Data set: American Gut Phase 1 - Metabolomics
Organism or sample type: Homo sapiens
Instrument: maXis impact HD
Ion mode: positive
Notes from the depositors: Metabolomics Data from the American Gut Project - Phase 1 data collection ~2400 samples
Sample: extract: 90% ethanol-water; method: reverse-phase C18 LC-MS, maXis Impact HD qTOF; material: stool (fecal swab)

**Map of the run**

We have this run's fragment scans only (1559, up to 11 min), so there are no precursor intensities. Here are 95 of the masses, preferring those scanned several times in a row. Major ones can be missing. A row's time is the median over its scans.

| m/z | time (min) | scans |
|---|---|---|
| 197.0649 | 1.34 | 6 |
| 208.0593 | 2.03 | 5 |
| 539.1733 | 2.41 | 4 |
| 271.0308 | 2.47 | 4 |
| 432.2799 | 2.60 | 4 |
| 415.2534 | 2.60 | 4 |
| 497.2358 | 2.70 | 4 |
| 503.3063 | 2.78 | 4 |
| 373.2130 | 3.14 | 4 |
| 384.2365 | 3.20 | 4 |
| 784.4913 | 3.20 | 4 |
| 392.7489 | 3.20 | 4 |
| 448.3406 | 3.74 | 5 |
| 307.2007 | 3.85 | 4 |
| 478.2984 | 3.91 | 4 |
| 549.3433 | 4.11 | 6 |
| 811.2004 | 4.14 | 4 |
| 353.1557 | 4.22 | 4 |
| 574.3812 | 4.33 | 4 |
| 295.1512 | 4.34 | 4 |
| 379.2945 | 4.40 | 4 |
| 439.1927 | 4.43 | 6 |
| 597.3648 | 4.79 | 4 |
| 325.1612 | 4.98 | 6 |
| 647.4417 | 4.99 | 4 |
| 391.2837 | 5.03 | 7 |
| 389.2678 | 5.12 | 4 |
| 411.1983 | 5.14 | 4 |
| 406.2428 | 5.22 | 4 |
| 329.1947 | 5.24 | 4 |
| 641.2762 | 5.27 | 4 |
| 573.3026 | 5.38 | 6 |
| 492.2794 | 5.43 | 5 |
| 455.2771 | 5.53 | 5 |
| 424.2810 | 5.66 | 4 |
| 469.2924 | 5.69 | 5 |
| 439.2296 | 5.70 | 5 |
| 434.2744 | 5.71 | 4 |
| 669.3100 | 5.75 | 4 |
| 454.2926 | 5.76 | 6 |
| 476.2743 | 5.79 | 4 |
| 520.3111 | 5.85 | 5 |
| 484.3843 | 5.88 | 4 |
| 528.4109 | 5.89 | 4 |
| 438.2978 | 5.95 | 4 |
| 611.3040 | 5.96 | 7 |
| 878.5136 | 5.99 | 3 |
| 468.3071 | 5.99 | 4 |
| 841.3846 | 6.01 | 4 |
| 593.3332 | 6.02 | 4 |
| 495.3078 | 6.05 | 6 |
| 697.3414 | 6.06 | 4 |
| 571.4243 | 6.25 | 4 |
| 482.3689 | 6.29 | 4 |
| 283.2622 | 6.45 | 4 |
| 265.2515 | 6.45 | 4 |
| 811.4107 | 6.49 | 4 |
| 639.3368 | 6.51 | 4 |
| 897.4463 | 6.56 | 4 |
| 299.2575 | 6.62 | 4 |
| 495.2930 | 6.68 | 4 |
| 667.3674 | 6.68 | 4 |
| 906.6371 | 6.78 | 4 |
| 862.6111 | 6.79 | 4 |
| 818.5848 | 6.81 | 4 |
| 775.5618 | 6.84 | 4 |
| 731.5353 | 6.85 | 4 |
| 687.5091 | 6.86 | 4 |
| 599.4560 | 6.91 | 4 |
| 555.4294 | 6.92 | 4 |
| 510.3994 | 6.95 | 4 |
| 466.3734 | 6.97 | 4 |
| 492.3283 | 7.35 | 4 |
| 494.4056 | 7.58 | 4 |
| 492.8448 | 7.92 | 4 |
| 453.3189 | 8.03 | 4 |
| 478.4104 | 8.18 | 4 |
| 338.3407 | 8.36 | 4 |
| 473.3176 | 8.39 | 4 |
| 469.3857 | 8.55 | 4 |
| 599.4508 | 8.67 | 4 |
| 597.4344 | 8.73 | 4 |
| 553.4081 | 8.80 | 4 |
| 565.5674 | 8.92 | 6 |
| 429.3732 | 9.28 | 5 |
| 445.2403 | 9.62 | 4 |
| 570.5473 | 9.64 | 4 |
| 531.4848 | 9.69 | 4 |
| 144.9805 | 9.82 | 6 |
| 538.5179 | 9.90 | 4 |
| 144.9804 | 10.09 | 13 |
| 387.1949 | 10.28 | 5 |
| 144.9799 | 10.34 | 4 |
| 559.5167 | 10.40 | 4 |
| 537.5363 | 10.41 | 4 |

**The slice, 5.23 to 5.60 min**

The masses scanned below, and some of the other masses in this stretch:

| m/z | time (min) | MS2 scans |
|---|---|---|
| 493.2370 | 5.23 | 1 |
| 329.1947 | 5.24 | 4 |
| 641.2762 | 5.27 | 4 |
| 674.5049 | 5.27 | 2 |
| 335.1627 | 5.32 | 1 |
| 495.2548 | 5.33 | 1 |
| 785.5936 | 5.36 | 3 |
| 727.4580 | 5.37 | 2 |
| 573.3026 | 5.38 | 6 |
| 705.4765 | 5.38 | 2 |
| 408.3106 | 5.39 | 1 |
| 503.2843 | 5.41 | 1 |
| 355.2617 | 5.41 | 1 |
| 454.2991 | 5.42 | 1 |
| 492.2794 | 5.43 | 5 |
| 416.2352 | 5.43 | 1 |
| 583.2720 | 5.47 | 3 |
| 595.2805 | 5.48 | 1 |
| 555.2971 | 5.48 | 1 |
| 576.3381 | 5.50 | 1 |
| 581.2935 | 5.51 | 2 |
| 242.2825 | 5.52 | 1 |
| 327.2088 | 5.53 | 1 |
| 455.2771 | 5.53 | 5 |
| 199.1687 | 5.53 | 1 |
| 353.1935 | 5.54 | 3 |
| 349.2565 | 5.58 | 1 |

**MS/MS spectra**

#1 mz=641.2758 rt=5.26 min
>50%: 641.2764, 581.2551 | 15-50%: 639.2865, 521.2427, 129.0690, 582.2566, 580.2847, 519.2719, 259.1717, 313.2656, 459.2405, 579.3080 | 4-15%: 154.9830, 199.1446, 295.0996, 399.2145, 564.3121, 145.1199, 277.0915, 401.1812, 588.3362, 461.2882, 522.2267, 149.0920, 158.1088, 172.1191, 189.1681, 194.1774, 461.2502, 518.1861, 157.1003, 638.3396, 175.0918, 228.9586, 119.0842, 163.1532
Tentative composition C29H46NaO14+. This scan alone may not settle the call.

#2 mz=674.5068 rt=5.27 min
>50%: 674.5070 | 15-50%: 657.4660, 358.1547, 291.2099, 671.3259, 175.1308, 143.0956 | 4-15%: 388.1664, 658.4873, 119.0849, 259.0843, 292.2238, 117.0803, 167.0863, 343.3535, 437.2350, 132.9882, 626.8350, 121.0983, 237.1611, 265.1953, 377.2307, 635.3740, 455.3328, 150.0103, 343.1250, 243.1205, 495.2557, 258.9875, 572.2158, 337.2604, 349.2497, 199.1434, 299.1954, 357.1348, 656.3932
Tentative composition C33H72NO12+. This scan alone may not settle the call.

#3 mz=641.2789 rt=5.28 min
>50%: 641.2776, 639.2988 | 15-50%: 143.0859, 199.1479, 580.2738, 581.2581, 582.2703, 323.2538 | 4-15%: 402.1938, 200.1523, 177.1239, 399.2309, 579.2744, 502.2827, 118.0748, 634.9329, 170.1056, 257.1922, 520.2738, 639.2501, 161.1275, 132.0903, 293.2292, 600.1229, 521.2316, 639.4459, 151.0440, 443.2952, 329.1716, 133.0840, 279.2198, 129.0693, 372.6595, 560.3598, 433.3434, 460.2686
Tentative composition C29H46NaO14+. This scan alone may not settle the call.

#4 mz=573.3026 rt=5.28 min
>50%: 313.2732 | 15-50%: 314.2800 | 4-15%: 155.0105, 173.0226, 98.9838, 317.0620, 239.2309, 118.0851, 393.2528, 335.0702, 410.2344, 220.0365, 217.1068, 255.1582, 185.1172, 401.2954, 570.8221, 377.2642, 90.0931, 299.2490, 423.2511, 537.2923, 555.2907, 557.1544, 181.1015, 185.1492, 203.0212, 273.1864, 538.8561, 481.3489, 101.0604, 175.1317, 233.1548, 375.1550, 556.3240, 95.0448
Probably LPI 16:0, C25H49O12P, as [M+H]+.
Peak assignments:
98.9838 H4O4P+
101.0604 C5H9O2+
155.0105 C3H8O5P+
175.1317 C9H19O3+
181.1015 C14H13+
185.1172 C10H17O3+
217.1068 C10H17O5+
255.1582 C14H23O4+
313.2732 C19H37O3+
317.0620 C9H18O10P+
393.2528 C23H38O3P+
423.2511 C20H40O7P+
555.2907 C25H48O11P+ (loss of H2O)

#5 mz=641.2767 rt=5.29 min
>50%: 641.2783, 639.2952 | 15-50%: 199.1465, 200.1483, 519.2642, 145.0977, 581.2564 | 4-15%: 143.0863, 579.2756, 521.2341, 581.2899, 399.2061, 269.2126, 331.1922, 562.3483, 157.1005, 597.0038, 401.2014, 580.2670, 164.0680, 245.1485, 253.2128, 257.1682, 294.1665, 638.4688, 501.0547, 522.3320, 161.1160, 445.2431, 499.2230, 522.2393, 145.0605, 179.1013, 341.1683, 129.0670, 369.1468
Tentative composition C29H46NaO14+. This scan alone may not settle the call.

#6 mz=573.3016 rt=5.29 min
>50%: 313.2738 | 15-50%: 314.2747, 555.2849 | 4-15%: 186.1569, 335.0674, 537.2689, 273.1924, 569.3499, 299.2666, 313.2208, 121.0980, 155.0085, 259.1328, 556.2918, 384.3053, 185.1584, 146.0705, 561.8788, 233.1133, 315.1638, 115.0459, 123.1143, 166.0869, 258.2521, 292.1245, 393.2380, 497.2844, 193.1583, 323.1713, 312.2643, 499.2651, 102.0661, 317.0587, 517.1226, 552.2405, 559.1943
A weak lead: LPI 16:0, C25H49O12P, [M+H]+.
Peak assignments:
193.1583 C13H21O+
259.1328 C16H19O3+
313.2738 C19H37O3+
315.1638 C12H27O9+
323.1713 C14H27O8+
393.2380 C19H38O6P+
497.2844 C23H46O9P+ (loss of C2H4O3)
499.2651 C22H44O10P+ (loss of C3H6O2)

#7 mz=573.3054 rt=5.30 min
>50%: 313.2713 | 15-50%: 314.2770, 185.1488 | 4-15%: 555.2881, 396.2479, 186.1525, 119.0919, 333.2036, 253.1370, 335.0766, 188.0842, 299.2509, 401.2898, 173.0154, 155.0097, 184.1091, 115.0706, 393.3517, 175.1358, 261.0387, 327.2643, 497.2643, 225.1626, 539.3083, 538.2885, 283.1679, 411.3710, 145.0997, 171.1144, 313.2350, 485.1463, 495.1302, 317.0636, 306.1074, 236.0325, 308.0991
Tentative composition C32H45O9+. This scan alone may not settle the call.
Peak assignments:
225.1626 C17H21+
261.0387 C13H9O6+
283.1679 C19H23O2+
313.2350 C18H33O4+
313.2713 C19H37O3+
317.0636 C16H13O7+
333.2036 C20H29O4+
335.0766 C16H15O8+
396.2479 C22H36O6+•

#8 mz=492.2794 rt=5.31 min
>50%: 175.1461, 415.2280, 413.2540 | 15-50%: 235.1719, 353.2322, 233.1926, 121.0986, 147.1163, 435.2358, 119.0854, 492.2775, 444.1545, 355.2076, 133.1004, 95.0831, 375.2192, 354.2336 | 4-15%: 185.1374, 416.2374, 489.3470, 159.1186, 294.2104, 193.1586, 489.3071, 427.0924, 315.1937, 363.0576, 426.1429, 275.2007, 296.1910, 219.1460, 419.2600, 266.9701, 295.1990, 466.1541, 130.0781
Tentative composition C30H36F2N3O+. This scan alone may not settle the call.

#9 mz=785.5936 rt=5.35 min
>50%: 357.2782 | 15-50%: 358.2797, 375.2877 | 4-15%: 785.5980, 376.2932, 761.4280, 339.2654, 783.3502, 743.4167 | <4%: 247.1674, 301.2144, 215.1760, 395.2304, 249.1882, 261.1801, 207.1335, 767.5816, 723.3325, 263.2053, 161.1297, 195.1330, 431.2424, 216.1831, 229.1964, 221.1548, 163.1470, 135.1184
Ion formula C48H81O8+; adduct and structure open. This scan alone may not settle the call.
Peak assignments:
339.2654 C24H35O+
357.2782 C24H37O2+
375.2877 C24H39O3+
785.5980 precursor

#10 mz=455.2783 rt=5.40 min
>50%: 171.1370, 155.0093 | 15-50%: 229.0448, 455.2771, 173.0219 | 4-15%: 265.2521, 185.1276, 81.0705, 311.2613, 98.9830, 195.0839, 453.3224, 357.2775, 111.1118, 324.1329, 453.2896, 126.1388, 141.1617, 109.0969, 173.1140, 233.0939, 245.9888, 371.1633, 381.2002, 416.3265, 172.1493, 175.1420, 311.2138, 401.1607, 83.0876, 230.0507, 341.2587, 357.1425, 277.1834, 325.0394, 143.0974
Likely formula C28H38O5 ([M+H]+, ion C28H39O5+). This scan alone may not settle the call.
Possible structures for C28H38O5 [M+H]+ (probability):
withanolide B, CC1=C(C)C(=O)OC(C(C)C2CCC3C4C5OC5C5(O)CC=CC(=O)C5(C)C4CCC23C)C1 (0.14)
CC1=C(C)C(=O)OC(C(C)C2CCC3C4CC5OC56C(O)C=CC(=O)C6(C)C4CCC23C)C1 (0.08)
CC1=C(C)C(=O)OC(C(C)C2CC(O)C3(O)C4CC=C5CC=CC(=O)C5(C)C4CCC23C)C1 (0.04)
other (0.74)
Peak assignments:
81.0705 C6H9+
171.1370 C10H19O2+
265.2521 C18H33O+
357.2775 C24H37O2+ (loss of C4H2O3)
455.2771 precursor

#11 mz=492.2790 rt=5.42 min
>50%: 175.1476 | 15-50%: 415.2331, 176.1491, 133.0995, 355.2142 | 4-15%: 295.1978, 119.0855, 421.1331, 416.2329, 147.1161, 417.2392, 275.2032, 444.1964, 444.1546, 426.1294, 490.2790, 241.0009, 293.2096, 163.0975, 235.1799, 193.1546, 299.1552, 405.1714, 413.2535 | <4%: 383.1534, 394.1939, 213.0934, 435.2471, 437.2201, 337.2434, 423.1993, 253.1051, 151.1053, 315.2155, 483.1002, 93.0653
Likely formula C23H38O10 ([M+NH4]+, ion C23H42NO10+). This scan alone may not settle the call.
Peak assignments:
119.0855 C9H11+
147.1161 C11H15+
175.1476 C13H19+
293.2096 C18H29O3+
355.2142 C22H29NO3+•
413.2535 C22H37O7+ (loss of CH5NO3)
415.2331 C21H35O8+ (loss of C2H7NO2)

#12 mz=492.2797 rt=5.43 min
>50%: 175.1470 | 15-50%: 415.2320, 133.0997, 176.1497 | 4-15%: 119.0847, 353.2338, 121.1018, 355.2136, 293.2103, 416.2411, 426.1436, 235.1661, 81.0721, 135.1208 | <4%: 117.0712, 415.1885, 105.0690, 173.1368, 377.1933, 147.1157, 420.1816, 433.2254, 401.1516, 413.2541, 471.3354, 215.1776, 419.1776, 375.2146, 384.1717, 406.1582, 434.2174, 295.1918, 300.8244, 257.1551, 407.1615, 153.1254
Likely formula C23H38O10 ([M+NH4]+, ion C23H42NO10+). Class: Carboxylic acids and derivatives.
Possible structures for C23H38O10 [M+NH4]+ (probability):
(4,6,7,9-tetraacetyloxy-5-propyldecan-2-yl) acetate, CCCC(C(CC(C)OC(C)=O)OC(C)=O)C(OC(C)=O)C(CC(C)OC(C)=O)OC(C)=O (0.09)
CCCC(CC(CC(CC(CC(C)OC(C)=O)OC(C)=O)OC(C)=O)OC(C)=O)OC(C)=O (in silico) (0.05)
other (0.86)
Peak assignments:
119.0847 C9H11+
121.1018 C9H13+
175.1470 C13H19+
293.2103 C18H29O3+
415.2320 C21H35O8+ (loss of C2H7NO2)

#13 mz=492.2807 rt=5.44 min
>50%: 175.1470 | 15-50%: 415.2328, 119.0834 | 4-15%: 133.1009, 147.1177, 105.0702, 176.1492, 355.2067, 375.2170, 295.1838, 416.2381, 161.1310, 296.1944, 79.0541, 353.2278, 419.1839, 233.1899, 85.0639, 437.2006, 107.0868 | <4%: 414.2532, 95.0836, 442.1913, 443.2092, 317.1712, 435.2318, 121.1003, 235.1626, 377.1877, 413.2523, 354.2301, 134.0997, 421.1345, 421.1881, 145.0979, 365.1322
Likely formula C23H38O10 ([M+NH4]+, ion C23H42NO10+). Class: Carboxylic acids and derivatives.
Possible structures for C23H38O10 [M+NH4]+ (probability):
(4,6,7,9-tetraacetyloxy-5-propyldecan-2-yl) acetate, CCCC(C(CC(C)OC(C)=O)OC(C)=O)C(OC(C)=O)C(CC(C)OC(C)=O)OC(C)=O (0.09)
CCCC(CC(CC(CC(CC(C)OC(C)=O)OC(C)=O)OC(C)=O)OC(C)=O)OC(C)=O (in silico) (0.05)
other (0.86)
Peak assignments:
79.0541 C6H7+
85.0639 C5H9O+
105.0702 C8H9+
133.1009 C10H13+
175.1470 C13H19+
233.1899 C16H25O+
375.2170 C22H31O5+
415.2328 C21H35O8+ (loss of C2H7NO2)

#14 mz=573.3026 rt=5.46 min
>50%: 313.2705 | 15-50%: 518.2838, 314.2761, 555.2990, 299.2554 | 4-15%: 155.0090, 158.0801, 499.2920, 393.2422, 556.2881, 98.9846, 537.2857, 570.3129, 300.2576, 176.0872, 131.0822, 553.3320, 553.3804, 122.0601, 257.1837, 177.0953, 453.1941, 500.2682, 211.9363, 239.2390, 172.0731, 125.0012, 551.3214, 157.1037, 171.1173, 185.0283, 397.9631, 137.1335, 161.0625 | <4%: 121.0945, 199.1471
Tentative composition C32H45O9+. This scan alone may not settle the call. Much of the strong signal is not assigned to this ion.

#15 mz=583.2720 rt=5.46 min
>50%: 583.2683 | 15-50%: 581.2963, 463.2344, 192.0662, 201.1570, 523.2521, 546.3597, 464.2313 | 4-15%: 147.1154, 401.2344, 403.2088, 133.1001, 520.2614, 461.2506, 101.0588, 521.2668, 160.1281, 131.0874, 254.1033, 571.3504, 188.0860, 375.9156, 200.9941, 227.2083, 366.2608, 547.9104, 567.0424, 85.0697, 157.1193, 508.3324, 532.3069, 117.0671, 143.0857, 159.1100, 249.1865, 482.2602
Tentative composition C27H44NaO12+. This scan alone may not settle the call.

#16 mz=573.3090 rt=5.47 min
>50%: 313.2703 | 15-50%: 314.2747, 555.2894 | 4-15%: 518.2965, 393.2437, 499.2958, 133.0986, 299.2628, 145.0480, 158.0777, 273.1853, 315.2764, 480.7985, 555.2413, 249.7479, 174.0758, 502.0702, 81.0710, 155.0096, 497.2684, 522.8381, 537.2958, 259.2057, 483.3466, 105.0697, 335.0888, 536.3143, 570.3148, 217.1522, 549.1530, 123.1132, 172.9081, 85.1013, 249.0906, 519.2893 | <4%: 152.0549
Tentative composition C32H45O9+. This scan alone may not settle the call. Much of the strong signal is not assigned to this ion.

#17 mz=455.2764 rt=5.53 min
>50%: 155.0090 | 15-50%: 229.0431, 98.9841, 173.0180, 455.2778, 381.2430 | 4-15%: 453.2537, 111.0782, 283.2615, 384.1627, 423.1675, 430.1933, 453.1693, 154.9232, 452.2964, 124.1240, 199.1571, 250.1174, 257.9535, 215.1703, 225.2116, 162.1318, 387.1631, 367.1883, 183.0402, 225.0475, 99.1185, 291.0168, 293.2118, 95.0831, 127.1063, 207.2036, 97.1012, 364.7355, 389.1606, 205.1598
Tentative composition C26H40NaO5+.

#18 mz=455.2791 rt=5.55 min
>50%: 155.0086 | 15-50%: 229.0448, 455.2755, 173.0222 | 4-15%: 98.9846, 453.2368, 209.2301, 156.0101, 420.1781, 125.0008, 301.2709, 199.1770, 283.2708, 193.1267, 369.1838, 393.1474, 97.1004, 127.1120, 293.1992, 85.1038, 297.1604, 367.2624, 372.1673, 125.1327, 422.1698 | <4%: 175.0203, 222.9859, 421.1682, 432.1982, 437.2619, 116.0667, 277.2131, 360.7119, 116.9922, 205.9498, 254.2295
Tentative composition C28H39O5+. This scan alone may not settle the call. Much of the strong signal is not assigned to this ion.

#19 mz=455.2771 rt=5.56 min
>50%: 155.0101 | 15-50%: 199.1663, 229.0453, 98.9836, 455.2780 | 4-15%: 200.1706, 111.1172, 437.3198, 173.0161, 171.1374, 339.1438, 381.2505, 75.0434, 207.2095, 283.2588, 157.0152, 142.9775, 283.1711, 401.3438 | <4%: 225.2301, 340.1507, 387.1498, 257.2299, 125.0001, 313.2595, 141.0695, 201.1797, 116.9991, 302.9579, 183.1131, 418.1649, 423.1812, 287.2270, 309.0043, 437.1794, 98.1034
By mass alone: 111.1172 C8H15+, 75.0434 C3H7O2+.

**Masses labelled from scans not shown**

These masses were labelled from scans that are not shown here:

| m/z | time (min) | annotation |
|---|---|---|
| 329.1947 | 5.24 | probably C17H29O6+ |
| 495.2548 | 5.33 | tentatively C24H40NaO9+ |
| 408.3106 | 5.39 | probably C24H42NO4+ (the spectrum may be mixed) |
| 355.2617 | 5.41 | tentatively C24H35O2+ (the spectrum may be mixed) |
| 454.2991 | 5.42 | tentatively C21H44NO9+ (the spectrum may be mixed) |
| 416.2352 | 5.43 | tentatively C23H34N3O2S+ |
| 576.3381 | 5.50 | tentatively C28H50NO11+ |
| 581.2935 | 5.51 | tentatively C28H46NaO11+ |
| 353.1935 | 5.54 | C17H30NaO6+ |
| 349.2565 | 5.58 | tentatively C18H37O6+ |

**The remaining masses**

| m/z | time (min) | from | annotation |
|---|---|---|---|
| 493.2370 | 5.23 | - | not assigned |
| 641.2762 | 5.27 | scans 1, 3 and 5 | tentatively C29H46NaO14+ |
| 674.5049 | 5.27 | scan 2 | tentatively C33H72NO12+ |
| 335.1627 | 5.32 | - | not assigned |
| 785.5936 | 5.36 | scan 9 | probably C48H81O8+ |
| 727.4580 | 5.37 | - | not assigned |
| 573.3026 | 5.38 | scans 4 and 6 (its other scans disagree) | likely LPI 16:0, C25H49O12P [M+H]+ |
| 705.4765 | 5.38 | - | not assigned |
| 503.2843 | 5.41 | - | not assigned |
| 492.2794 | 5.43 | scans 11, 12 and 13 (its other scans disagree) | probably C23H38O10 [M+NH4]+ |
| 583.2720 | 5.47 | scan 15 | tentatively C27H44NaO12+ |
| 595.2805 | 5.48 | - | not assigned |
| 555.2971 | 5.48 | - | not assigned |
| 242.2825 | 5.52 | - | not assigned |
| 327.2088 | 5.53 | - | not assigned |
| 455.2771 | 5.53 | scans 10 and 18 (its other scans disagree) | probably C28H38O5 [M+H]+ |
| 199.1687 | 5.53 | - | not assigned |